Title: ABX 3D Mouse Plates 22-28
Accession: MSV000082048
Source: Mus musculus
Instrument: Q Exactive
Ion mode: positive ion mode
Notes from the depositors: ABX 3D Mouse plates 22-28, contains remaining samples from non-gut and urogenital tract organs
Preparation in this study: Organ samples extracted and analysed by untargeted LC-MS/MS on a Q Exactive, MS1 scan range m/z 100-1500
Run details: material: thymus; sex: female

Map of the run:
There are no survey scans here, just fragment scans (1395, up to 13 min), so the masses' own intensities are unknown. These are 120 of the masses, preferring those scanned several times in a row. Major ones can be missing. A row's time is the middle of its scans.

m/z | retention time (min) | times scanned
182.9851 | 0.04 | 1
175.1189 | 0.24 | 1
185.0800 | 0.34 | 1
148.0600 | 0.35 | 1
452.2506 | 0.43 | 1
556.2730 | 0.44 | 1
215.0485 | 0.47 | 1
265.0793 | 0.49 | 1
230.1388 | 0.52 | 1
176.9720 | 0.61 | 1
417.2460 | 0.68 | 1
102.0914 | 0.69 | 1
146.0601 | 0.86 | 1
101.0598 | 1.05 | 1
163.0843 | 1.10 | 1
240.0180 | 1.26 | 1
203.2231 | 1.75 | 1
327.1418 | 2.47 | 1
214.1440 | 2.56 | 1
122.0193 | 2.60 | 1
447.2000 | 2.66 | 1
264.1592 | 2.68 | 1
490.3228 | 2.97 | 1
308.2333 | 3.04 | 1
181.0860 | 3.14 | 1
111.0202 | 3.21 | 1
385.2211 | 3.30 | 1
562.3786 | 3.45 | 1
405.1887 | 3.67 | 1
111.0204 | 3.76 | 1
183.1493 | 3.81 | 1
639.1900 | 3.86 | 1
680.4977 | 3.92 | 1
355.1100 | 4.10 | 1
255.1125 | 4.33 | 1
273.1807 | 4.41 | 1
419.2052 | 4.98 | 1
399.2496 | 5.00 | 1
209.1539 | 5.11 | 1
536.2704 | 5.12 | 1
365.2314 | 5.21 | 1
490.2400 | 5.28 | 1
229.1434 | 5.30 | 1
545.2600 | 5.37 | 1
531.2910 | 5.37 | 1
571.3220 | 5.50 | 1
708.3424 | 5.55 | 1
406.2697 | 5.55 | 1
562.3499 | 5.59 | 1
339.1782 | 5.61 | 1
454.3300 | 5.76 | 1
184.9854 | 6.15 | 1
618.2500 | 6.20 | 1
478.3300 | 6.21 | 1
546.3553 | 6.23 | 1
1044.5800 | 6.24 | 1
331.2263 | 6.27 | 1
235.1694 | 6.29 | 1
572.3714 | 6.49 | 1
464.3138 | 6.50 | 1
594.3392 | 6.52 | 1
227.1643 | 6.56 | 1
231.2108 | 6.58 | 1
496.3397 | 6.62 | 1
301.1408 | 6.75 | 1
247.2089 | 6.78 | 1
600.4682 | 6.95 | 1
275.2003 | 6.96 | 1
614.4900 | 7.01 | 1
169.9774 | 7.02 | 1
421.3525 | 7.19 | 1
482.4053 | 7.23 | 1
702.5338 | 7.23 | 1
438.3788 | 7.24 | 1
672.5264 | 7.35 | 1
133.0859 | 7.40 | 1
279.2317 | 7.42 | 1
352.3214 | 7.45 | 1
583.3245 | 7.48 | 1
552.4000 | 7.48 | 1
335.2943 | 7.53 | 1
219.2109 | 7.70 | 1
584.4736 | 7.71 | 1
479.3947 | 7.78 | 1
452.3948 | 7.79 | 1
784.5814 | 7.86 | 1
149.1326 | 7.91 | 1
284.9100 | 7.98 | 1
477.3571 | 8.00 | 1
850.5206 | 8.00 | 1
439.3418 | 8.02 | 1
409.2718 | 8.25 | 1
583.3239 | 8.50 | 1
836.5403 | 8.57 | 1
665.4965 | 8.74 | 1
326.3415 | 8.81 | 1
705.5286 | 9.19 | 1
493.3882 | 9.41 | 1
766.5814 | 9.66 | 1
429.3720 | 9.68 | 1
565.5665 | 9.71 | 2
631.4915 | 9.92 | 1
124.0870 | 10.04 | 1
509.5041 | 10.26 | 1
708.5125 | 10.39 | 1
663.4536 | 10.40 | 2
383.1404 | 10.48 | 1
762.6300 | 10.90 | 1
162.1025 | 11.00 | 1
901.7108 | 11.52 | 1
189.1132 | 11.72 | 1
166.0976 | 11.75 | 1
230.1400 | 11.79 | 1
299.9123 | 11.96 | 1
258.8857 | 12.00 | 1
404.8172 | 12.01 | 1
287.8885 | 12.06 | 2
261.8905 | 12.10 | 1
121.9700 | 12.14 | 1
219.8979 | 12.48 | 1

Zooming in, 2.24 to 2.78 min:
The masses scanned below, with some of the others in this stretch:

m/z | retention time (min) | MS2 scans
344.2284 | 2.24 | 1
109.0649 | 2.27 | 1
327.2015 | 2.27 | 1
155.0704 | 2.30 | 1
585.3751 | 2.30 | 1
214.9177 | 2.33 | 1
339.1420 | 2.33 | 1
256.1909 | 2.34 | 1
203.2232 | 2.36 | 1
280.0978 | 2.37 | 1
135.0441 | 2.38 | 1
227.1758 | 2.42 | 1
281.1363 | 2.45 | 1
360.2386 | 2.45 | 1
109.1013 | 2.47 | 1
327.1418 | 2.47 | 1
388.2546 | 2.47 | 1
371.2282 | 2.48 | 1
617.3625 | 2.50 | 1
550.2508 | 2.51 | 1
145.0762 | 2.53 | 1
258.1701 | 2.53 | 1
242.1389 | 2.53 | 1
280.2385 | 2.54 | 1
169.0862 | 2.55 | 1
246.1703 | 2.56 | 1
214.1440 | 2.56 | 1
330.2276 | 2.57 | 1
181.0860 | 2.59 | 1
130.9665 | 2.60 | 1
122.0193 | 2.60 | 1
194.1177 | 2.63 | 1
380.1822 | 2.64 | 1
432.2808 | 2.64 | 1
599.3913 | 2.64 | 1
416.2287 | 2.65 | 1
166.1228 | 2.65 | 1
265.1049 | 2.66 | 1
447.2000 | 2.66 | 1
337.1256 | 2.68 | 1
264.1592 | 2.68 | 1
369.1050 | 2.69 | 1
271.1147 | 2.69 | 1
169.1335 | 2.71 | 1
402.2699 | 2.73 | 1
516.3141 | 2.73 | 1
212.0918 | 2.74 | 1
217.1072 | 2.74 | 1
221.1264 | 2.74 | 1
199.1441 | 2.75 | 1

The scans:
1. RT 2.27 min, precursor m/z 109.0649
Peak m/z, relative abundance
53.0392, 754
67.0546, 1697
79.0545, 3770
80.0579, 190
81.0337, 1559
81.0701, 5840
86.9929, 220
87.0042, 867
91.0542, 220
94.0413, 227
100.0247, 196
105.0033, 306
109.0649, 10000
Peaks explained: 81.0701 C6H9+, 81.0337 C5H5O+, 79.0545 C6H7+, 67.0546 C5H7+, 53.0392 C4H5+. The ion is C7H9O+.

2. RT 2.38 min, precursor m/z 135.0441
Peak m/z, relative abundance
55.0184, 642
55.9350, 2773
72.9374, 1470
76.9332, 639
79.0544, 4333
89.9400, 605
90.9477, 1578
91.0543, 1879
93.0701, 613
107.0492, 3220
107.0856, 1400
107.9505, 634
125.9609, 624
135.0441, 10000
Assigned product ions: 107.0492 C7H7O+, 91.0543 C7H7+, 79.0544 C6H7+. The ion is C8H7O2+.

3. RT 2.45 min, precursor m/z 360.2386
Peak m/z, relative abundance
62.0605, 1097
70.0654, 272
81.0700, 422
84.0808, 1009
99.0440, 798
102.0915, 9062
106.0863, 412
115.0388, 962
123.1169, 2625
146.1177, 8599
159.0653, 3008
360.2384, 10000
Peaks explained: 159.0653 C7H11O4+, 146.1177 C7H16NO2+, 123.1169 C9H15+, 102.0915 C5H12NO+, 84.0808 C5H10N+, 62.0605 C2H8NO+. Likely formula C18H33NO6 ([M+H]+, ion C18H34NO6+).
Structure candidates for C18H33NO6 [M+H]+, most likely first:
- COC(=O)CCC(=O)OC1CC(C)(C)N(OCC(C)(C)O)C(C)(C)C1, p=0.04
- CC(C)(O)CON1C(C)(C)CC(OC(=O)CCCC(=O)O)CC1(C)C, p=0.03
- CC1(C)CC(O)CC(C)(C)N1CCOCCOC(=O)CCCC(=O)O (in silico), p=0.03
- something else, p=0.90

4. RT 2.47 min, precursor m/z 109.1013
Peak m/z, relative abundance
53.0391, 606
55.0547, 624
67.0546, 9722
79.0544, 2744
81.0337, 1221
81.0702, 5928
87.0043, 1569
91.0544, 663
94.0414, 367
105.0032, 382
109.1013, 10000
The ion is C8H13+.

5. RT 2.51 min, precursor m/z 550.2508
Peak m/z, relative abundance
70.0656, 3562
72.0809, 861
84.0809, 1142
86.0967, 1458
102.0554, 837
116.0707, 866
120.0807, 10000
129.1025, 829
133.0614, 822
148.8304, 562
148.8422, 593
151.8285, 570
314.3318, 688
Likely formula C25H35N5O9 ([M+H]+, ion C25H36N5O9+). A better scan would help confirm this.

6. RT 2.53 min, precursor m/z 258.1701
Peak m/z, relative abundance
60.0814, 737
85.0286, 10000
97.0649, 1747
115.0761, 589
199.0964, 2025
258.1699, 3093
Assigned product ions: 199.0964 C10H15O4+, 97.0649 C6H9O+, 85.0286 C4H5O2+, 60.0814 C3H10N+. Fragments are those of a acylcarnitine. Mass fits CAR 6:1, C13H23NO4, as [M+H]+. Double-bond position and branching are not determined.

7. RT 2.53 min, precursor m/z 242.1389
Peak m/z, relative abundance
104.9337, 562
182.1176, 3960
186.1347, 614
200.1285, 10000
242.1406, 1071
Likely formula C12H19NO4 ([M+H]+, ion C12H20NO4+).
Structure candidates for C12H19NO4 [M+H]+, most likely first:
- CC(=O)OCC1OC2OC(C)=NC2C(C)C1C, p=0.23
- CC(=O)OCC1CCN2CCC(OC(C)=O)C12, p=0.09
- something else, p=0.68

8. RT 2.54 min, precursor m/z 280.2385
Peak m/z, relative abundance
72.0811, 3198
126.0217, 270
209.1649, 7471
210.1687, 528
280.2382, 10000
Fragment formulas: 209.1649 C12H21N2O+, 72.0811 C4H10N+. Ion formula probably C16H30N3O+.

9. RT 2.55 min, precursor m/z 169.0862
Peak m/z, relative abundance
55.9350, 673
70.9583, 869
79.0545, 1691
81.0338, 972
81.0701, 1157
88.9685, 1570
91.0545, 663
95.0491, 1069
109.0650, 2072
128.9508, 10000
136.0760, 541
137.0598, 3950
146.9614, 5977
Ion formula probably C9H13O3+. Some main peaks are unassigned, so the spectrum may be mixed.

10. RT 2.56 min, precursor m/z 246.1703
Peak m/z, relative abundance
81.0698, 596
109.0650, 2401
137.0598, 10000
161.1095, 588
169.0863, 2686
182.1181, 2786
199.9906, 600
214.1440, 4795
Fragment formulas: 214.1440 C11H20NO3+, 182.1181 C10H16NO2+, 169.0863 C9H13O3+, 109.0650 C7H9O+, 81.0698 C6H9+. Ion formula probably C12H24NO4+.

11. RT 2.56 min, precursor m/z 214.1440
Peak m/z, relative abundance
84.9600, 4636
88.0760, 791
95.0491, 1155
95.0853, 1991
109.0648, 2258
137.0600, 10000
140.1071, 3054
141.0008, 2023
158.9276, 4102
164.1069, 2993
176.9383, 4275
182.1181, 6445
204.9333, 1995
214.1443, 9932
Peaks explained: 182.1181 C10H16NO2+, 140.1071 C8H14NO+, 137.0600 C8H9O2+. The ion is C11H20NO3+.

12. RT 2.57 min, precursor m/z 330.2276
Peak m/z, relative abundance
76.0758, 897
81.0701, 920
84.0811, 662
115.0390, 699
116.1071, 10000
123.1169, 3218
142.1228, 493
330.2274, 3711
Likely formula C17H31NO5 ([M+H]+, ion C17H32NO5+). Likely class: Fatty Acyls.
Structure candidates for C17H31NO5 [M+H]+, most likely first:
- COCCN1C(C)(C)CC(OC(=O)CCCC(=O)O)CC1(C)C (in silico), p=0.09
- COCCN1C(C)(C)CC(OC(=O)CCC(=O)OC)CC1(C)C (in silico), p=0.06
- something else, p=0.85

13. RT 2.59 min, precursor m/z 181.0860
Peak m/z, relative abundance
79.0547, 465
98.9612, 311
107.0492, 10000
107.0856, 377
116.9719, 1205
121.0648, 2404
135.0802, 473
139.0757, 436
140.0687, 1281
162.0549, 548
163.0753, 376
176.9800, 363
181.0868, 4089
Assigned product ions: 135.0802 C9H11O+, 121.0648 C8H9O+, 107.0492 C7H7O+, 79.0547 C6H7+. Likely formula C10H12O3 ([M+H]+, ion C10H13O3+).
Structure candidates for C10H12O3 [M+H]+, most likely first:
- Ethyl (R)-(-)-mandelate, CCOC(=O)C(O)c1ccccc1, p=0.11
- Methyl 3-(4-hydroxyphenyl)propionate, COC(=O)CCc1ccc(O)cc1, p=0.10
- Ethyl 4-hydroxyphenylacetate, CCOC(=O)Cc1ccc(O)cc1, p=0.04
- something else, p=0.75

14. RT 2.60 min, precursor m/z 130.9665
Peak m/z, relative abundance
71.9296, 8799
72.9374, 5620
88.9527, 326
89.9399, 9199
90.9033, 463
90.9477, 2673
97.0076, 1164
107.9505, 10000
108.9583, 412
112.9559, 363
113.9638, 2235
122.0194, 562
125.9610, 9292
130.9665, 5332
Reads as inorganic or metal-containing ion.

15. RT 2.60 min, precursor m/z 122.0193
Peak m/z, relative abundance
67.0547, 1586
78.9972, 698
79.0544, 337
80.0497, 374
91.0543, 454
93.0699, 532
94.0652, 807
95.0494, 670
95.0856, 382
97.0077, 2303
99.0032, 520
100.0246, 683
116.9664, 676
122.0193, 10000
Unknown.

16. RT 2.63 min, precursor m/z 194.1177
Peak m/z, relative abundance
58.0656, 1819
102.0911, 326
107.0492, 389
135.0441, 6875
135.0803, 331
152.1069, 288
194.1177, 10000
Fragments: 135.0441 C8H7O2+, 107.0492 C7H7O+, 58.0656 C3H8N+. [M]+ of C11H16NO2; best candidate, uncertain: (4-carboxyphenyl)methyl-trimethylazanium, C[N+](C)(C)Cc1ccc(C(=O)O)cc1.
Structure candidates for C11H16NO2 [M]+, most likely first:
- (4-carboxyphenyl)methyl-trimethylazanium, C[N+](C)(C)Cc1ccc(C(=O)O)cc1, p=0.56
- (3-carboxyphenyl)methyl-trimethylazanium, C[N+](C)(C)Cc1cccc(C(=O)O)c1, p=0.06
- something else, p=0.38

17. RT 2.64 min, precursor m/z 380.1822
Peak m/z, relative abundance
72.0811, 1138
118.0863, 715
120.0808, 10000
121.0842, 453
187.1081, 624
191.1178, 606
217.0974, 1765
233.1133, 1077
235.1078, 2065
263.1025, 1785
Peaks explained: 263.1025 C13H15N2O4+, 235.1078 C12H15N2O3+, 233.1133 C9H17N2O5+, 217.0974 C12H13N2O2+, 120.0808 C8H10N+, 72.0811 C4H10N+. [M+H]+ of C18H25N3O6; probably Phe-Asp-Val, CC(C)C(NC(=O)C(CC(=O)O)NC(=O)C(N)Cc1ccccc1)C(=O)O or a near isomer. Likely class: Carboxylic acids and derivatives.

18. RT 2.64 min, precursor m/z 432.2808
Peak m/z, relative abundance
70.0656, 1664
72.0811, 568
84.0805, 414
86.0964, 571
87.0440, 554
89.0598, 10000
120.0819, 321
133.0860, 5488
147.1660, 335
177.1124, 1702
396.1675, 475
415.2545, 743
Assigned ions: 133.0860 C6H13O3+, 89.0598 C4H9O2+. Likely Nonaethylene glycol, OCCOCCOCCOCCOCCOCCOCCOCCOCCO (C18H38O10, [M+NH4]+). Likely class: Organooxygen compounds.
Structure candidates for C18H38O10 [M+NH4]+, most likely first:
- Nonaethylene glycol, OCCOCCOCCOCCOCCOCCOCCOCCOCCO, p=0.86
- something else, p=0.14

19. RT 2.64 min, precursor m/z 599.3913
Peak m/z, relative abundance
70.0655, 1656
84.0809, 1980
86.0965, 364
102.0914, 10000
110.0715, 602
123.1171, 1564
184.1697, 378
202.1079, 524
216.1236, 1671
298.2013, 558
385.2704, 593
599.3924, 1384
Formula candidates: C31H55N2O9+ 0.25. Small ions: 123.1171 C9H15+, 110.0715 C5H8N3+, 102.0914 C5H12NO+, 84.0809 C5H10N+, 70.0655 C4H8N+. Possible markers: 84.0809 (lysine or pipecolate immonium), 70.0655 (proline immonium).

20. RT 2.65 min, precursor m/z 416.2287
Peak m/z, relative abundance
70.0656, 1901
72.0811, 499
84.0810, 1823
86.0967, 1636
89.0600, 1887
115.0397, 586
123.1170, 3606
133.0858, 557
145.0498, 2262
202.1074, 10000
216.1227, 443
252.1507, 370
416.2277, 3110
Likely formula C20H33NO8 ([M+H]+, ion C20H34NO8+). A better scan would help confirm this.

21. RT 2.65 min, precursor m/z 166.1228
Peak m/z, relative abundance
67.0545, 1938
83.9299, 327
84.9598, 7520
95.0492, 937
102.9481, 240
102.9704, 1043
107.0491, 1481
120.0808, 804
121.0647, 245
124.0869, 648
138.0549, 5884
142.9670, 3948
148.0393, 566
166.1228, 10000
Ion formula probably C10H16NO+. The call may need more than this one scan. Some main peaks are unassigned, so the spectrum may be mixed.

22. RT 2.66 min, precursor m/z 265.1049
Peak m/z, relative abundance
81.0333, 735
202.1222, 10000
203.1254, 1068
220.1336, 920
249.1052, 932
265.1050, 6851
Ion formula probably C12H18NaO5+. Possibly formed in the source.

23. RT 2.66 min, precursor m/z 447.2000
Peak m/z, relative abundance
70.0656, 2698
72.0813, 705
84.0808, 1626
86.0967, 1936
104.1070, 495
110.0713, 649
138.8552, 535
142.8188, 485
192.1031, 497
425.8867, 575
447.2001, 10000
Small ions: 110.0713 C5H8N3+, 86.0967 C5H12N+, 84.0808 C5H10N+, 72.0813 C4H10N+, 70.0656 C4H8N+. Possible markers: 110.0713 (histidine immonium), 86.0967 (leucine or isoleucine immonium), 84.0808 (lysine or pipecolate immonium).

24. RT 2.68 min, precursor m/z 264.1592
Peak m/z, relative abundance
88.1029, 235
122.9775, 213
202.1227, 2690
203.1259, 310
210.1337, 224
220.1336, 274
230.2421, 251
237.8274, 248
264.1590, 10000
The ion is C15H22NO3+. A better scan would help confirm this.

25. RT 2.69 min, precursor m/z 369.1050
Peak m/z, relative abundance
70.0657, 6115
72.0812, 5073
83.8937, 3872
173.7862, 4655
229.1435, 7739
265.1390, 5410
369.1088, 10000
Ion formula probably C17H18N2NaO6+. This ion alone may not settle the call.

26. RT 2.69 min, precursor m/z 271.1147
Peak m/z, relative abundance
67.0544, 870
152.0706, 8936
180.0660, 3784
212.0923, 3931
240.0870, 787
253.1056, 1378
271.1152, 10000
Reads as inorganic or metal-containing ion. A better scan would help confirm this.

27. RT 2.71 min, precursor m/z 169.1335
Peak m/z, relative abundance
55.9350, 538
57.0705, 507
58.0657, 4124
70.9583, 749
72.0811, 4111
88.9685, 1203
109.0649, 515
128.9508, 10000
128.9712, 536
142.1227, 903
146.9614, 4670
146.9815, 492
Ion formula probably C9H17N2O+. This ion alone may not settle the call. Some main peaks are unassigned, so the spectrum may be mixed.

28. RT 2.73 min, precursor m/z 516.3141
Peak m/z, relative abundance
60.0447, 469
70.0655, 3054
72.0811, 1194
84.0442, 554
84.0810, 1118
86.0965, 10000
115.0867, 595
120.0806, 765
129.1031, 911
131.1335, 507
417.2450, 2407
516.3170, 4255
Likely formula C22H41N7O7 ([M+H]+, ion C22H42N7O7+). A better scan would help confirm this.

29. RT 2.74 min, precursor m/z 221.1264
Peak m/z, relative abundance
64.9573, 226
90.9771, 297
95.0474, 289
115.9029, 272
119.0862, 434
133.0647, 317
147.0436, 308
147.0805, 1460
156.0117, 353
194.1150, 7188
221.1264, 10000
Fragment formulas: 194.1150 C9H17NNaO2+, 147.0805 C10H11O+, 119.0862 C9H11+. Ion formula probably C10H18N2NaO2+.

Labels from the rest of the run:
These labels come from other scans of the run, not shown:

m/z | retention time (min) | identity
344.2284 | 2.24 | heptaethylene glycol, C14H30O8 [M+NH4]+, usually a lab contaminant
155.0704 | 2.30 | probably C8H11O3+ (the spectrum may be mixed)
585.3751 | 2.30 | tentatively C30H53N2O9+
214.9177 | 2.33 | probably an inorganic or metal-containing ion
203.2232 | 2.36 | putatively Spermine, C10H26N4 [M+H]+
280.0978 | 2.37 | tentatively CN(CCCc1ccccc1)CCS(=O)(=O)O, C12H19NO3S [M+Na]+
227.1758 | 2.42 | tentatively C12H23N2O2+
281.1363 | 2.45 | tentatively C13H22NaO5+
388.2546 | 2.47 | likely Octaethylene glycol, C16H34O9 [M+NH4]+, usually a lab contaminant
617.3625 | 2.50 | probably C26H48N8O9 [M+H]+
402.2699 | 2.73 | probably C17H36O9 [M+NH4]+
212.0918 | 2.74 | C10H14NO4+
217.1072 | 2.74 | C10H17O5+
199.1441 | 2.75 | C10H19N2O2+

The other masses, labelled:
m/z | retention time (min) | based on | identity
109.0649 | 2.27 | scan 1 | C7H9O+
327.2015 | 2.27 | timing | probably [M+H]+ of the molecule that gives 344.2284 (heptaethylene glycol), usually a lab contaminant
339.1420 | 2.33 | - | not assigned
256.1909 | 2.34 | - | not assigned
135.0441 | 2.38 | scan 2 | probably C8H7O2+
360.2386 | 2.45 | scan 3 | probably C18H33NO6 [M+H]+
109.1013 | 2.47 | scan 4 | C8H13+
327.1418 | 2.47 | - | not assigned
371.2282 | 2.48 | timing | probably [M+H]+ of the molecule that gives 388.2546 (likely Octaethylene glycol), usually a lab contaminant
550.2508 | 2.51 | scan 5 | probably C25H35N5O9 [M+H]+
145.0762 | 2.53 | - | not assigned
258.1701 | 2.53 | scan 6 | CAR 6:1, C13H23NO4 [M+H]+
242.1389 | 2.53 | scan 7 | probably C12H19NO4 [M+H]+
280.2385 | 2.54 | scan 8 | tentatively C16H30N3O+
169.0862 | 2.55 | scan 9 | tentatively C9H13O3+ (the spectrum may be mixed)
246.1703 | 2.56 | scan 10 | tentatively C12H24NO4+
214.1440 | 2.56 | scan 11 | C11H20NO3+
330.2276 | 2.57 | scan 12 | probably C17H31NO5 [M+H]+
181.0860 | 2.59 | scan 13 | probably C10H12O3 [M+H]+
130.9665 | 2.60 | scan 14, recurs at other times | probably an inorganic or metal-containing ion (perhaps background, or a peak's tail)
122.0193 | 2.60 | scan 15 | not assigned
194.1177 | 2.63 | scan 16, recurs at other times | tentatively (4-carboxyphenyl)methyl-trimethylazanium, C11H16NO2 [M]+, usually a lab contaminant (perhaps background, or a peak's tail)
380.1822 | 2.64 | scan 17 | likely Phe-Asp-Val or an isomer, C18H25N3O6 [M+H]+
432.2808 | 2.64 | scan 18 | likely Nonaethylene glycol, C18H38O10 [M+NH4]+, usually a lab contaminant
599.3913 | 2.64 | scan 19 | not assigned
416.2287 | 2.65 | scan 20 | probably C20H33NO8 [M+H]+
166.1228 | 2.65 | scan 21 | tentatively C10H16NO+ (the spectrum may be mixed)
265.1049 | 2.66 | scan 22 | tentatively C12H18NaO5+
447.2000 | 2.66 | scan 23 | not assigned
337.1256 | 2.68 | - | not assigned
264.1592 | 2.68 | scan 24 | probably C15H22NO3+
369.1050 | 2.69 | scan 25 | tentatively C17H18N2NaO6+
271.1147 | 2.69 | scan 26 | probably an inorganic or metal-containing ion
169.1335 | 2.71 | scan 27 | tentatively C9H17N2O+ (the spectrum may be mixed)
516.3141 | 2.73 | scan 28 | probably C22H41N7O7 [M+H]+
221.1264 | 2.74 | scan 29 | tentatively C10H18N2NaO2+

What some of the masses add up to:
- At 2.24 min, 2 masses probably come from one molecule, heptaethylene glycol (C14H30O8), usually a lab contaminant: 344.2284 [M+NH4]+ and 327.2015 [M+H]+.
- At 2.47 min, 2 masses probably come from one molecule, likely Octaethylene glycol (C16H34O9), usually a lab contaminant: 388.2546 [M+NH4]+ and 371.2282 [M+H]+.